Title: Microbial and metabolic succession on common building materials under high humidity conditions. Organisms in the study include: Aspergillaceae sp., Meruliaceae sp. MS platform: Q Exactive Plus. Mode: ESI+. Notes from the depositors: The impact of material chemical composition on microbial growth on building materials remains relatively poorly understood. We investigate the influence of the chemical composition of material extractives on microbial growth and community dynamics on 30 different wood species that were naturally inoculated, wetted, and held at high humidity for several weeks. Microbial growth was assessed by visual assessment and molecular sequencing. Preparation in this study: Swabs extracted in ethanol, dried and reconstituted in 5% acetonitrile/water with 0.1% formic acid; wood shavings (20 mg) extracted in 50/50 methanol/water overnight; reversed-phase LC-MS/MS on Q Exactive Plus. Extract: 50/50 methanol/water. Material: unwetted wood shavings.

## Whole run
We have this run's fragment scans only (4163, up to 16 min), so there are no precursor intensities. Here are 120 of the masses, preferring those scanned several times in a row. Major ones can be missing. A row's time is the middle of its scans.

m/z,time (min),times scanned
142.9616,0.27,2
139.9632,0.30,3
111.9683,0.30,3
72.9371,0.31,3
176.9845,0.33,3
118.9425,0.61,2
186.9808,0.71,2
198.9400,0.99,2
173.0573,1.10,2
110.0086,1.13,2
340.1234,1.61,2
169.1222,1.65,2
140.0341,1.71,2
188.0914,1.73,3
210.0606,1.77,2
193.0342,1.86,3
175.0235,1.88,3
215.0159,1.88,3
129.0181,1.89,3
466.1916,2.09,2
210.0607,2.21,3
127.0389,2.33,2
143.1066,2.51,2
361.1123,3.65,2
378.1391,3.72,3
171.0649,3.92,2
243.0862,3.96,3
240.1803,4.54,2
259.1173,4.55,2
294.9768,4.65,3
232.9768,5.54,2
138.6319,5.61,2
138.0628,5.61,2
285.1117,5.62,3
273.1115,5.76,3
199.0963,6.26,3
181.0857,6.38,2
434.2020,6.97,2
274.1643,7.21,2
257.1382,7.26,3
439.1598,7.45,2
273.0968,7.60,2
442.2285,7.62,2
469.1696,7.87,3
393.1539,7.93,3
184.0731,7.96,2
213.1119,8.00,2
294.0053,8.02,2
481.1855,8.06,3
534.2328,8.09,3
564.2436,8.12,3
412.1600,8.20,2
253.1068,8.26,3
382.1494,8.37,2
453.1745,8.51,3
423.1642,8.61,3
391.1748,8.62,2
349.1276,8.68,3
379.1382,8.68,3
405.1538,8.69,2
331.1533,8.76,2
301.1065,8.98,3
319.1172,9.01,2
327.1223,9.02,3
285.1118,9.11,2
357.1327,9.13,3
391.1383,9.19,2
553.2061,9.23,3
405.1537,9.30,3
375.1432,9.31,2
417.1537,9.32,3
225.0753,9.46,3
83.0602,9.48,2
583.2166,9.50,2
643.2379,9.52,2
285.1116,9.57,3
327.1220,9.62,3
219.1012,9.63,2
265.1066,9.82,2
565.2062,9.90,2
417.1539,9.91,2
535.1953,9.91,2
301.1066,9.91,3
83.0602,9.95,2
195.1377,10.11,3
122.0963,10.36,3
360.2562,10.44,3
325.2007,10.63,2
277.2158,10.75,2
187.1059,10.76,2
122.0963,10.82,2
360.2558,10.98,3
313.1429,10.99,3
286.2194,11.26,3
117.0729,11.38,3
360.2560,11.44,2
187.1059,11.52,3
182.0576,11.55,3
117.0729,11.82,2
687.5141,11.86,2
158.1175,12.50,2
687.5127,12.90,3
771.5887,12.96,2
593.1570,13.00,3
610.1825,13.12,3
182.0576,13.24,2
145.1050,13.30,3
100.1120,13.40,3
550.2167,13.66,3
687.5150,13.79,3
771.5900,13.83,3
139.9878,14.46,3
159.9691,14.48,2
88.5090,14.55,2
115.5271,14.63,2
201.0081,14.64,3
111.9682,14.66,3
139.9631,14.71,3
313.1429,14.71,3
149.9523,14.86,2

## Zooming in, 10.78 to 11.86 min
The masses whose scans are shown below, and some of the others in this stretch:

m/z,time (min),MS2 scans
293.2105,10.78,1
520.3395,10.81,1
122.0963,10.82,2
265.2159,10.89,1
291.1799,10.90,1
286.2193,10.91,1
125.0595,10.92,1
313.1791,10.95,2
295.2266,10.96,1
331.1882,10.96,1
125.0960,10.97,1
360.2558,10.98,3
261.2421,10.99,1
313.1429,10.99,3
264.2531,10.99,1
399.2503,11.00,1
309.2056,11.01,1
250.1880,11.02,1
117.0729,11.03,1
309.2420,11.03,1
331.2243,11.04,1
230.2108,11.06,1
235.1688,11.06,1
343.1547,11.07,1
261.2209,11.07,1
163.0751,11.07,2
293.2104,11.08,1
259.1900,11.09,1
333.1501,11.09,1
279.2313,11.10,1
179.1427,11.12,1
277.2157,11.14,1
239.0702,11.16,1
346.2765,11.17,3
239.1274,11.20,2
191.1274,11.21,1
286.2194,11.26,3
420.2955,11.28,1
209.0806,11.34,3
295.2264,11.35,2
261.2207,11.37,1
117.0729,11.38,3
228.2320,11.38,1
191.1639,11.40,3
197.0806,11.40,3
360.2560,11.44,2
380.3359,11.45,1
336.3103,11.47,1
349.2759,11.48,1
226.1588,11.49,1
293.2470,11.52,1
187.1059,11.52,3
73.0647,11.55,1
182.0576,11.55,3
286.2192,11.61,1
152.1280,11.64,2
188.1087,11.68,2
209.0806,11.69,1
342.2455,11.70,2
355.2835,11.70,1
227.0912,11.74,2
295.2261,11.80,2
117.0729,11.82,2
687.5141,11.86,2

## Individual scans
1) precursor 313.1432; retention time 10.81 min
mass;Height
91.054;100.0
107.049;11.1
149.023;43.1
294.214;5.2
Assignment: The ion is C19H21O4+. Estimated probability 1.00.
Peak assignments:
- 91.054 C7H7+
- 107.049 C7H7O+
- 149.023 C8H5O3+

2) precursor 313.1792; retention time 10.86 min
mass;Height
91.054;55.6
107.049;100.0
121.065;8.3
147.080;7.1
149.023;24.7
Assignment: Ion formula probably C20H25O3+. Estimated probability 0.85.
Peak assignments:
- 91.054 C7H7+
- 107.049 C7H7O+
- 121.065 C8H9O+
- 147.080 C10H11O+
- 149.023 C8H5O3+

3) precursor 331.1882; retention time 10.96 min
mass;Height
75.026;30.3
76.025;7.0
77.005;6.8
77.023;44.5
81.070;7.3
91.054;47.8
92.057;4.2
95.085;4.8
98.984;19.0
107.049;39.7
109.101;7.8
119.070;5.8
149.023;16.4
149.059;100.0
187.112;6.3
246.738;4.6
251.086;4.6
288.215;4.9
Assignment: Ion C18H28NaO4+, likely [M+Na]+ of C18H28O4; structure open. This ion alone may not settle the call. Estimated probability 0.76.
Peak assignments:
- 77.023 C2H5O3+
- 81.070 C6H9+
- 91.054 C7H7+
- 95.085 C7H11+
- 107.049 C7H7O+
- 109.101 C8H13+
- 119.070 C5H11O3+
- 149.023 C8H5O3+
- 149.059 C9H9O2+
- 187.112 C13H15O+

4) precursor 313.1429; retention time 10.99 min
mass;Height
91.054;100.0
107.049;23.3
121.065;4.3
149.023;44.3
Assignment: Benzyl butyl phthalate, CCCCOC(=O)c1ccccc1C(=O)OCc1ccccc1 or a close isomer (C19H20O4, [M+H]+). Estimated probability 0.94.
Peak assignments:
- 91.054 C7H7+
- 107.049 C7H7O+
- 121.065 C8H9O+
- 149.023 C8H5O3+
Possible structures for C19H20O4 [M+H]+ (probability):
- Benzyl butyl phthalate, CCCCOC(=O)c1ccccc1C(=O)OCc1ccccc1 0.46
- none of these 0.54

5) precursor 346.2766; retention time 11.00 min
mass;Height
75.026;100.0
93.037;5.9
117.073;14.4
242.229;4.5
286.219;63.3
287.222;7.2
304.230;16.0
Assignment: Formula only (level 4): C19H39NO2S, [M+H]+.
Peak assignments:
- 75.026 C3H7S+
- 93.037 C3H9OS+
- 117.073 C6H13S+
- 286.219 C16H32NOS+ loss of C3H8O
- 304.230 C16H34NO2S+ loss of C3H6

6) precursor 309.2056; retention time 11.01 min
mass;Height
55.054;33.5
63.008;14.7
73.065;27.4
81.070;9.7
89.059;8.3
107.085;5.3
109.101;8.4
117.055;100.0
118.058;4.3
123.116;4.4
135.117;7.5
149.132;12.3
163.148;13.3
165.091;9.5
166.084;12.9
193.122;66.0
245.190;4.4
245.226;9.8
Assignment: Appears at about the same time as scan 3, and together they fit one molecule, C18H28O4, as [M+Na]+ there and [M+H]+ here. The ion is then C18H29O4+.
Peak assignments:
- 55.054 C4H7+
- 63.008 CH3O3+
- 73.065 C4H9O+
- 81.070 C6H9+
- 107.085 C8H11+
- 109.101 C8H13+
- 117.055 C5H9O3+
- 123.116 C9H15+
- 135.117 C10H15+
- 149.132 C11H17+
- 163.148 C12H19+
- 165.091 C10H13O2+
- 193.122 C12H17O2+
- 245.190 C17H25O+ loss of CH2O2 + H2O

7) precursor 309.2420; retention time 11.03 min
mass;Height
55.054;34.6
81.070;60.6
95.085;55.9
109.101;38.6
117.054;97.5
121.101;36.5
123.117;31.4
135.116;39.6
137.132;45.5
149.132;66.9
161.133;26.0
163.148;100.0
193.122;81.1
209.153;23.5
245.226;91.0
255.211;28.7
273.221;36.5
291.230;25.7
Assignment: Ion C19H33O3+, likely [M+H]+ of C19H32O3; structure open. Estimated probability 0.84.
Peak assignments:
- 55.054 C4H7+
- 81.070 C6H9+
- 95.085 C7H11+
- 109.101 C8H13+
- 117.054 C5H9O3+
- 121.101 C9H13+
- 123.117 C9H15+
- 135.116 C10H15+
- 137.132 C10H17+
- 149.132 C11H17+
- 161.133 C12H17+
- 163.148 C12H19+
- 193.122 C12H17O2+
- 209.153 C13H21O2+
- 245.226 C18H29+ loss of CH2O2 + H2O
- 255.211 C19H27+ loss of 3 H2O
- 273.221 C19H29O+ loss of 2 H2O
- 291.230 C19H31O2+ loss of H2O

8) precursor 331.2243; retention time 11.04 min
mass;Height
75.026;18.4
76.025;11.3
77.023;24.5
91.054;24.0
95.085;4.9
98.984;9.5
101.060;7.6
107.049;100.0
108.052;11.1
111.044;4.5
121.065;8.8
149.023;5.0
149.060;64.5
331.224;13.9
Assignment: Comes out with scan 7, and together they fit one molecule, C19H32O3, as [M+H]+ there and [M+Na]+ here. That would make the ion C19H32NaO3+.
Peak assignments:
- 77.023 C2H5O3+
- 91.054 C7H7+
- 95.085 C7H11+
- 101.060 C5H9O2+
- 107.049 C7H7O+
- 111.044 C6H7O2+
- 121.065 C8H9O+
- 149.060 C9H9O2+
- 331.224 precursor

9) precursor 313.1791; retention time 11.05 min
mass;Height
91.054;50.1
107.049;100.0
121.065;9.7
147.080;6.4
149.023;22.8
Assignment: Ion formula probably C20H25O3+. Estimated probability 0.85.
Peak assignments:
- 91.054 C7H7+
- 107.049 C7H7O+
- 121.065 C8H9O+
- 147.080 C10H11O+
- 149.023 C8H5O3+

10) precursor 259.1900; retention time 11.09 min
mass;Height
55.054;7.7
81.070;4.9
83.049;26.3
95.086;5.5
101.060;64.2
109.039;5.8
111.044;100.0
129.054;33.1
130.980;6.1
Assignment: Ion C14H27O4+, likely [M+H]+ of C14H26O4; structure open. Estimated probability 0.99.
Peak assignments:
- 55.054 C4H7+
- 81.070 C6H9+
- 83.049 C5H7O+
- 95.086 C7H11+
- 101.060 C5H9O2+
- 111.044 C6H7O2+
- 129.054 C6H9O3+
Possible structures for C14H26O4 [M+H]+ (probability):
- Diisobutyl adipate, CC(C)COC(=O)CCCCC(=O)OCC(C)C 0.25
- dibutyladipate, CCCCOC(=O)CCCCC(=O)OCCCC 0.14
- none of these 0.61

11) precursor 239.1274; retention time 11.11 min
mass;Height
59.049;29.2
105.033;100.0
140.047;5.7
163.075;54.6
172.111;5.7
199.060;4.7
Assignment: Ion C13H19O4+, likely [M+H]+ of C13H18O4; structure open. Estimated probability 0.98.
Peak assignments:
- 59.049 C3H7O+
- 105.033 C7H5O+
- 163.075 C10H11O2+ loss of C3H8O2
Possible structures for C13H18O4 [M+H]+ (probability):
- 2-[2-(2-methoxyethoxy)ethoxy]-1-phenylethanone, COCCOCCOCC(=O)c1ccccc1 0.14
- 1-(2-hydroxypropoxy)propan-2-yl benzoate, CC(O)COCC(C)OC(=O)c1ccccc1 0.09
- none of these 0.77

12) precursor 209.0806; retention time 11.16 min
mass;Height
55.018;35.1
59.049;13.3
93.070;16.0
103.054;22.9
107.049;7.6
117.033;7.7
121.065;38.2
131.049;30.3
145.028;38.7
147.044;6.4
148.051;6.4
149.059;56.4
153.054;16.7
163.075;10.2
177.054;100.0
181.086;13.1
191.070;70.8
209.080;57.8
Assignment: Neutral formula C11H12O4 ([M+H]+); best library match Sinapaldehyde, SMILES COc1cc(C=CC=O)cc(OC)c1O.
Peak assignments:
- 55.018 C3H3O+
- 93.070 C7H9+
- 103.054 C8H7+
- 107.049 C7H7O+
- 117.033 C8H5O+ loss of C3H8O3
- 121.065 C8H9O+ loss of C3H4O3
- 131.049 C9H7O+ loss of C2H6O3
- 145.028 C9H5O2+
- 147.044 C9H7O2+ coumaroyl acylium
- 149.059 C9H9O2+ loss of C2H4O2
- 153.054 C8H9O3+ loss of C3H4O
- 177.054 C10H9O3+ feruloyl acylium
- 191.070 C11H11O3+ loss of H2O
- 209.080 precursor

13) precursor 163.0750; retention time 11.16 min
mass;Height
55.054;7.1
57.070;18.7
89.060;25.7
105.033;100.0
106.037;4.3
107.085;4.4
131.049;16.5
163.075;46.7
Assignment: The ion is C10H11O2+. Estimated probability 1.00.
Peak assignments:
- 55.054 C4H7+
- 105.033 C7H5O+ loss of C3H6O
- 107.085 C8H11+ loss of C2O2
- 131.049 C9H7O+ loss of CH4O
- 163.075 precursor

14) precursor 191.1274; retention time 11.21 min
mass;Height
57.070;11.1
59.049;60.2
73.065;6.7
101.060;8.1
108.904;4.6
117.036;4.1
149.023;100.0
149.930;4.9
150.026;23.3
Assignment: Ion C9H19O4+, likely [M+H]+ of C9H18O4; structure open. Much of the strong signal is not assigned to this ion.

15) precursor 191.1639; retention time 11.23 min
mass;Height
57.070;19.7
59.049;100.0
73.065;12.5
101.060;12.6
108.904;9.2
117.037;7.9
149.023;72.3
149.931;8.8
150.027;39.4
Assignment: Ion C10H23O3+, likely [M+H]+ of C10H22O3; structure open. Estimated probability 0.97.
Peak assignments:
- 57.070 C4H9+
- 59.049 C3H7O+
- 73.065 C4H9O+
- 101.060 C5H9O2+
Possible structures for C10H22O3 [M+H]+ (probability):
- 1-(1-butoxypropan-2-yloxy)propan-2-ol, CCCCOCC(C)OCC(C)O 0.17
- 3-(3-butoxypropoxy)propan-1-ol, CCCCOCCCOCCCO (in silico) 0.03
- none of these 0.80

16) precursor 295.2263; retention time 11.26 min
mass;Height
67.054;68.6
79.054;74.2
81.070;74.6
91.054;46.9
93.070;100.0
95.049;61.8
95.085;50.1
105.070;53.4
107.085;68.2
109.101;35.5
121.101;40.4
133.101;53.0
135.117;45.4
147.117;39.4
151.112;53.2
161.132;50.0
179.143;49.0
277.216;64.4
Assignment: The ion is C18H31O3+. Estimated probability 1.00.
Peak assignments:
- 67.054 C5H7+
- 79.054 C6H7+
- 81.070 C6H9+
- 91.054 C7H7+
- 93.070 C7H9+
- 95.049 C6H7O+
- 95.085 C7H11+
- 105.070 C8H9+
- 107.085 C8H11+
- 109.101 C8H13+
- 121.101 C9H13+
- 133.101 C10H13+
- 135.117 C10H15+
- 147.117 C11H15+
- 151.112 C10H15O+
- 161.132 C12H17+
- 179.143 C12H19O+
- 277.216 C18H29O2+ loss of H2O

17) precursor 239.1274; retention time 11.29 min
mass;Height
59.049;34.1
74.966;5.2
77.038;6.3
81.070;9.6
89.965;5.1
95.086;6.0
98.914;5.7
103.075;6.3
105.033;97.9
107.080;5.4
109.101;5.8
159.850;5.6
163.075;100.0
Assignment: Ion C13H19O4+, likely [M+H]+ of C13H18O4; structure open. Estimated probability 0.97.
Peak assignments:
- 59.049 C3H7O+
- 77.038 C6H5+
- 81.070 C6H9+
- 95.086 C7H11+
- 103.075 C5H11O2+
- 105.033 C7H5O+
- 109.101 C8H13+
- 163.075 C10H11O2+ loss of C3H8O2
Possible structures for C13H18O4 [M+H]+ (probability):
- 2-[2-(2-methoxyethoxy)ethoxy]-1-phenylethanone, COCCOCCOCC(=O)c1ccccc1 0.14
- 1-(2-hydroxypropoxy)propan-2-yl benzoate, CC(O)COCC(C)OC(=O)c1ccccc1 0.09
- none of these 0.77

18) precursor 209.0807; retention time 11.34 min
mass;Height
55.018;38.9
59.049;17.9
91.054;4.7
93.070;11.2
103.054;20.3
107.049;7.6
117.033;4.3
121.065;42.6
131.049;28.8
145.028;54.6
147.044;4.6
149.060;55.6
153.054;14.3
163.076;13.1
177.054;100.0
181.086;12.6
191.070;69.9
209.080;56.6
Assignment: [M+H]+ of Sinapaldehyde (C11H12O4); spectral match. COc1cc(C=CC=O)cc(OC)c1O.
Peak assignments:
- 55.018 C3H3O+
- 91.054 C7H7+ benzyl/tropylium
- 93.070 C7H9+
- 103.054 C8H7+
- 107.049 C7H7O+
- 117.033 C8H5O+ loss of C3H8O3
- 121.065 C8H9O+ loss of C3H4O3
- 131.049 C9H7O+ loss of C2H6O3
- 145.028 C9H5O2+
- 147.044 C9H7O2+ coumaroyl acylium
- 149.060 C9H9O2+ loss of C2H4O2
- 153.054 C8H9O3+ loss of C3H4O
- 177.054 C10H9O3+ feruloyl acylium
- 191.070 C11H11O3+ loss of H2O
- 209.080 precursor

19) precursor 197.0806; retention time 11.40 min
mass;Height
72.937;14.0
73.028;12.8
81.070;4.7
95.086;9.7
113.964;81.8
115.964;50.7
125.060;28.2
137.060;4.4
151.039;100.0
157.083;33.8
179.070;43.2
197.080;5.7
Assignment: Ion C10H13O4+, likely [M+H]+ of C10H12O4; structure open. Estimated probability 0.95.
Peak assignments:
- 73.028 C3H5O2+
- 81.070 C6H9+
- 95.086 C7H11+
- 125.060 C7H9O2+ loss of C3H4O2
- 137.060 C8H9O2+ loss of C2H4O2
- 151.039 C8H7O3+ loss of C2H6O
- 179.070 C10H11O3+ loss of H2O
- 197.080 precursor
Possible structures for C10H12O4 [M+H]+ (probability):
- beta-Hydroxypropiovanillone, COc1cc(C(=O)CCO)ccc1O 0.35
- 3-hydroxy-1-(3-hydroxy-4-methoxyphenyl)propan-1-one, COc1ccc(C(=O)CCO)cc1O 0.04
- none of these 0.61

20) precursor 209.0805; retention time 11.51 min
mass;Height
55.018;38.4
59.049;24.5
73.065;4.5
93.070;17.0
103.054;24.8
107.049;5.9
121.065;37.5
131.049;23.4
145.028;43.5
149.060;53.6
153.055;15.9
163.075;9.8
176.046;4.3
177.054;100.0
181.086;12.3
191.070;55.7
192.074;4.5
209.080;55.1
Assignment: [M+H]+ of Sinapaldehyde (C11H12O4); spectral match. COc1cc(C=CC=O)cc(OC)c1O.
Peak assignments:
- 55.018 C3H3O+
- 93.070 C7H9+
- 103.054 C8H7+
- 107.049 C7H7O+
- 121.065 C8H9O+ loss of C3H4O3
- 131.049 C9H7O+ loss of C2H6O3
- 145.028 C9H5O2+
- 149.060 C9H9O2+ loss of C2H4O2
- 153.055 C8H9O3+ loss of C3H4O
- 177.054 C10H9O3+ feruloyl acylium
- 191.070 C11H11O3+ loss of H2O
- 209.080 precursor

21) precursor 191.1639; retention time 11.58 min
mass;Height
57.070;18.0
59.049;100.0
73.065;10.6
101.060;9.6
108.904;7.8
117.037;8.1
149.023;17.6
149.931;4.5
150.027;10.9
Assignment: Ion C10H23O3+, likely [M+H]+ of C10H22O3; structure open. Estimated probability 0.97.
Peak assignments:
- 57.070 C4H9+
- 59.049 C3H7O+
- 73.065 C4H9O+
- 101.060 C5H9O2+
Possible structures for C10H22O3 [M+H]+ (probability):
- 1-(1-butoxypropan-2-yloxy)propan-2-ol, CCCCOCC(C)OCC(C)O 0.17
- 3-(3-butoxypropoxy)propan-1-ol, CCCCOCCCOCCCO (in silico) 0.03
- none of these 0.80

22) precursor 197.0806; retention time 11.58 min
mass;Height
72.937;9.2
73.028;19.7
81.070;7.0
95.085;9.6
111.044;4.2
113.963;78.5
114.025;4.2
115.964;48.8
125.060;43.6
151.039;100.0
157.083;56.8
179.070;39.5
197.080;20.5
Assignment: Ion C10H13O4+, likely [M+H]+ of C10H12O4; structure open. Estimated probability 0.95.
Peak assignments:
- 73.028 C3H5O2+
- 81.070 C6H9+
- 95.085 C7H11+
- 111.044 C6H7O2+ loss of C4H6O2
- 125.060 C7H9O2+ loss of C3H4O2
- 151.039 C8H7O3+ loss of C2H6O
- 179.070 C10H11O3+ loss of H2O
- 197.080 precursor
Possible structures for C10H12O4 [M+H]+ (probability):
- beta-Hydroxypropiovanillone, COc1cc(C(=O)CCO)ccc1O 0.35
- 3-hydroxy-1-(3-hydroxy-4-methoxyphenyl)propan-1-one, COc1ccc(C(=O)CCO)cc1O 0.04
- none of these 0.61

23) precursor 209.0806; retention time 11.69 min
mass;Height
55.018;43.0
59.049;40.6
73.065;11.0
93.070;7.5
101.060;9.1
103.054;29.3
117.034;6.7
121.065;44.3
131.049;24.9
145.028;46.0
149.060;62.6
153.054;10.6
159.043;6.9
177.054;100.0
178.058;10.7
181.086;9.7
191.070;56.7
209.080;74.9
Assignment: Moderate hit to Sinapaldehyde, COc1cc(C=CC=O)cc(OC)c1O; C11H12O4 as [M+H]+. The formula is firmer than the structure.
Peak assignments:
- 55.018 C3H3O+
- 93.070 C7H9+
- 103.054 C8H7+
- 117.034 C8H5O+ loss of C3H8O3
- 121.065 C8H9O+ loss of C3H4O3
- 131.049 C9H7O+ loss of C2H6O3
- 145.028 C9H5O2+
- 149.060 C9H9O2+ loss of C2H4O2
- 153.054 C8H9O3+ loss of C3H4O
- 177.054 C10H9O3+ loss of CH4O
- 191.070 C11H11O3+ loss of H2O
- 209.080 precursor

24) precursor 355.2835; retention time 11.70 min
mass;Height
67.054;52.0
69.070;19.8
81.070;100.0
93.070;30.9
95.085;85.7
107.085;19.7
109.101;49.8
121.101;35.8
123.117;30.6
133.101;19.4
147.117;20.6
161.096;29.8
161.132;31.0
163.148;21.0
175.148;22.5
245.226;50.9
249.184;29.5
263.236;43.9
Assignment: Ion C21H39O4+, likely [M+H]+ of C21H38O4; structure open. Estimated probability 0.95.
Peak assignments:
- 67.054 C5H7+
- 69.070 C5H9+
- 81.070 C6H9+
- 93.070 C7H9+
- 95.085 C7H11+
- 107.085 C8H11+
- 109.101 C8H13+
- 121.101 C9H13+
- 123.117 C9H15+
- 133.101 C10H13+
- 147.117 C11H15+
- 161.096 C11H13O+
- 161.132 C12H17+
- 163.148 C12H19+
- 175.148 C13H19+
- 245.226 C18H29+
- 263.236 C18H31O+ loss of C3H8O3

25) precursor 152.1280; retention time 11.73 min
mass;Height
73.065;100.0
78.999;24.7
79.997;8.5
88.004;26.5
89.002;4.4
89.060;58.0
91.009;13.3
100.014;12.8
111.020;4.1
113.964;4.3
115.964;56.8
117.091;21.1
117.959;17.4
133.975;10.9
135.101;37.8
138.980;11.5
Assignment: [M+NH4]+ of C6H14O3; best candidate, uncertain: 2-(2-Ethoxyethoxy)ethanol, CCOCCOCCO. Estimated probability 0.67. Class: Organooxygen compounds.
Peak assignments:
- 73.065 C4H9O+
- 89.060 C4H9O2+
- 117.091 C6H13O2+ loss of H2O + NH3
- 135.101 C6H15O3+ loss of NH3
Possible structures for C6H14O3 [M+NH4]+ (probability):
- 2-(2-Ethoxyethoxy)ethanol, CCOCCOCCO 0.67
- none of these 0.33

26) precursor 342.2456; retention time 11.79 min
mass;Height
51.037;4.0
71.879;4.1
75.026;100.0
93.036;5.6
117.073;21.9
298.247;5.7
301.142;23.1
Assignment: Ion formula probably C19H36NO2S+. This ion alone may not settle the call. Estimated probability 0.59.
Peak assignments:
- 75.026 C3H7S+
- 93.036 C3H9OS+
- 117.073 C6H13S+

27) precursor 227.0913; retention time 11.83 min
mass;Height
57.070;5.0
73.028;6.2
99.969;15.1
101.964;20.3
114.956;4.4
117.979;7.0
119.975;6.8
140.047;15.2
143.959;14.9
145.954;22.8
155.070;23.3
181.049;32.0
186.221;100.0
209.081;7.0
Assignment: Ion C11H15O5+, likely [M+H]+ of C11H14O5; structure open. Much of the strong signal is not assigned to this ion.

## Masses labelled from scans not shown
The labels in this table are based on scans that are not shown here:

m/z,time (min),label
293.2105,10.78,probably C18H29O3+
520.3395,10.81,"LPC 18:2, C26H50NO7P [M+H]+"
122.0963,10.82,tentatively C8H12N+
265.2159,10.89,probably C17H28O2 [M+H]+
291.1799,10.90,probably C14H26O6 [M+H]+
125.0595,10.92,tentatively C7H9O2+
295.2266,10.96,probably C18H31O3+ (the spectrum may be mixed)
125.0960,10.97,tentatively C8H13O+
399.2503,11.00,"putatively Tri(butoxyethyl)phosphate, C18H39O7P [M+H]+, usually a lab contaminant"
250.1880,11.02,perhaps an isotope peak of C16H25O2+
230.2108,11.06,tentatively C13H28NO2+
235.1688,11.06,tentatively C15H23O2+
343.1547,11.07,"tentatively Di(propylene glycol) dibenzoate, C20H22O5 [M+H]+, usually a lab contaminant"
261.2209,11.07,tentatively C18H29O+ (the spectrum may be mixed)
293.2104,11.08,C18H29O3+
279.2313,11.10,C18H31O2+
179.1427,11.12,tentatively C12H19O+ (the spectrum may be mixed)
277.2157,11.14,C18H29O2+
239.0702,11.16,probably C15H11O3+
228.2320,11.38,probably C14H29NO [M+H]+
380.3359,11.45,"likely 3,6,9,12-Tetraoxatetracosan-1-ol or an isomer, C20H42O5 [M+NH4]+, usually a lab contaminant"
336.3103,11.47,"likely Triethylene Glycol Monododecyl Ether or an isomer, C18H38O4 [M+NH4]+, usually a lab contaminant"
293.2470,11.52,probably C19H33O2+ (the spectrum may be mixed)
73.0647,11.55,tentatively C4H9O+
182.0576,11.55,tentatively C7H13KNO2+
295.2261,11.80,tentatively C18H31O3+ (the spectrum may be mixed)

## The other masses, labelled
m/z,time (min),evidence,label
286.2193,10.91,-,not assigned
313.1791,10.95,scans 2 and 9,tentatively C20H25O3+
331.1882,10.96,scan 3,probably C18H28O4 [M+Na]+
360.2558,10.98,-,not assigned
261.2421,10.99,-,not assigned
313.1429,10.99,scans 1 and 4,"Benzyl butyl phthalate or an isomer, C19H20O4 [M+H]+, usually a lab contaminant"
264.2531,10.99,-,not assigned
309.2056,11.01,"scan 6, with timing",probably [M+H]+ of the molecule that gives 331.1882 (C18H28O4)
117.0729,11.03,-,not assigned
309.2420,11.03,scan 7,probably C19H32O3 [M+H]+
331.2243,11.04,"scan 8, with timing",probably [M+Na]+ of the molecule that gives 309.2420 (C19H32O3)
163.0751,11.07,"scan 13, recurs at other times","C10H11O2+ (perhaps background, or a peak's tail)"
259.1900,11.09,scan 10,probably C14H26O4 [M+H]+
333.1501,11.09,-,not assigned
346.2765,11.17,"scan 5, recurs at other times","probably C19H39NO2S [M+H]+ (perhaps background, or a peak's tail)"
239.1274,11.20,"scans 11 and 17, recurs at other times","probably C13H18O4 [M+H]+ (perhaps background, or a peak's tail)"
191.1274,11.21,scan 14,probably C9H18O4 [M+H]+ (the spectrum may be mixed)
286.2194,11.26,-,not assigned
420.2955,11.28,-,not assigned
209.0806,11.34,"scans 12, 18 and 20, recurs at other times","putatively Sinapaldehyde, C11H12O4 [M+H]+ (perhaps background, or a peak's tail)"
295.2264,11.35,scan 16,C18H31O3+
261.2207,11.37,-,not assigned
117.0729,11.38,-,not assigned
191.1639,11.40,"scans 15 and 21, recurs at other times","probably C10H22O3 [M+H]+ (perhaps background, or a peak's tail)"
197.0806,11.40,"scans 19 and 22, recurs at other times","probably C10H12O4 [M+H]+ (perhaps background, or a peak's tail)"
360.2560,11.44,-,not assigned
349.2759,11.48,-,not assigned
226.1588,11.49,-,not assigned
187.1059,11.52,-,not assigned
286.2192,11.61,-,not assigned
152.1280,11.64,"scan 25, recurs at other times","tentatively 2-(2-Ethoxyethoxy)ethanol, C6H14O3 [M+NH4]+, usually a lab contaminant (perhaps background, or a peak's tail)"
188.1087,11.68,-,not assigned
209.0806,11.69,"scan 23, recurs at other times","tentatively Sinapaldehyde or an isomer, C11H12O4 [M+H]+ (perhaps background, or a peak's tail)"
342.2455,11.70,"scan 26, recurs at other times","tentatively C19H36NO2S+ (perhaps background, or a peak's tail)"
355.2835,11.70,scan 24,probably C21H38O4 [M+H]+
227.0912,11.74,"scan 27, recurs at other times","probably C11H14O5 [M+H]+ (the spectrum may be mixed) (perhaps background, or a peak's tail)"
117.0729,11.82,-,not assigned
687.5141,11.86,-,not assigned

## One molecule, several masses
- At 10.96 min, 2 masses probably come from one molecule, C18H28O4: 331.1882 [M+Na]+ and 309.2056 [M+H]+.
- At 11.03 min, 2 masses probably come from one molecule, C19H32O3: 309.2420 [M+H]+ and 331.2243 [M+Na]+.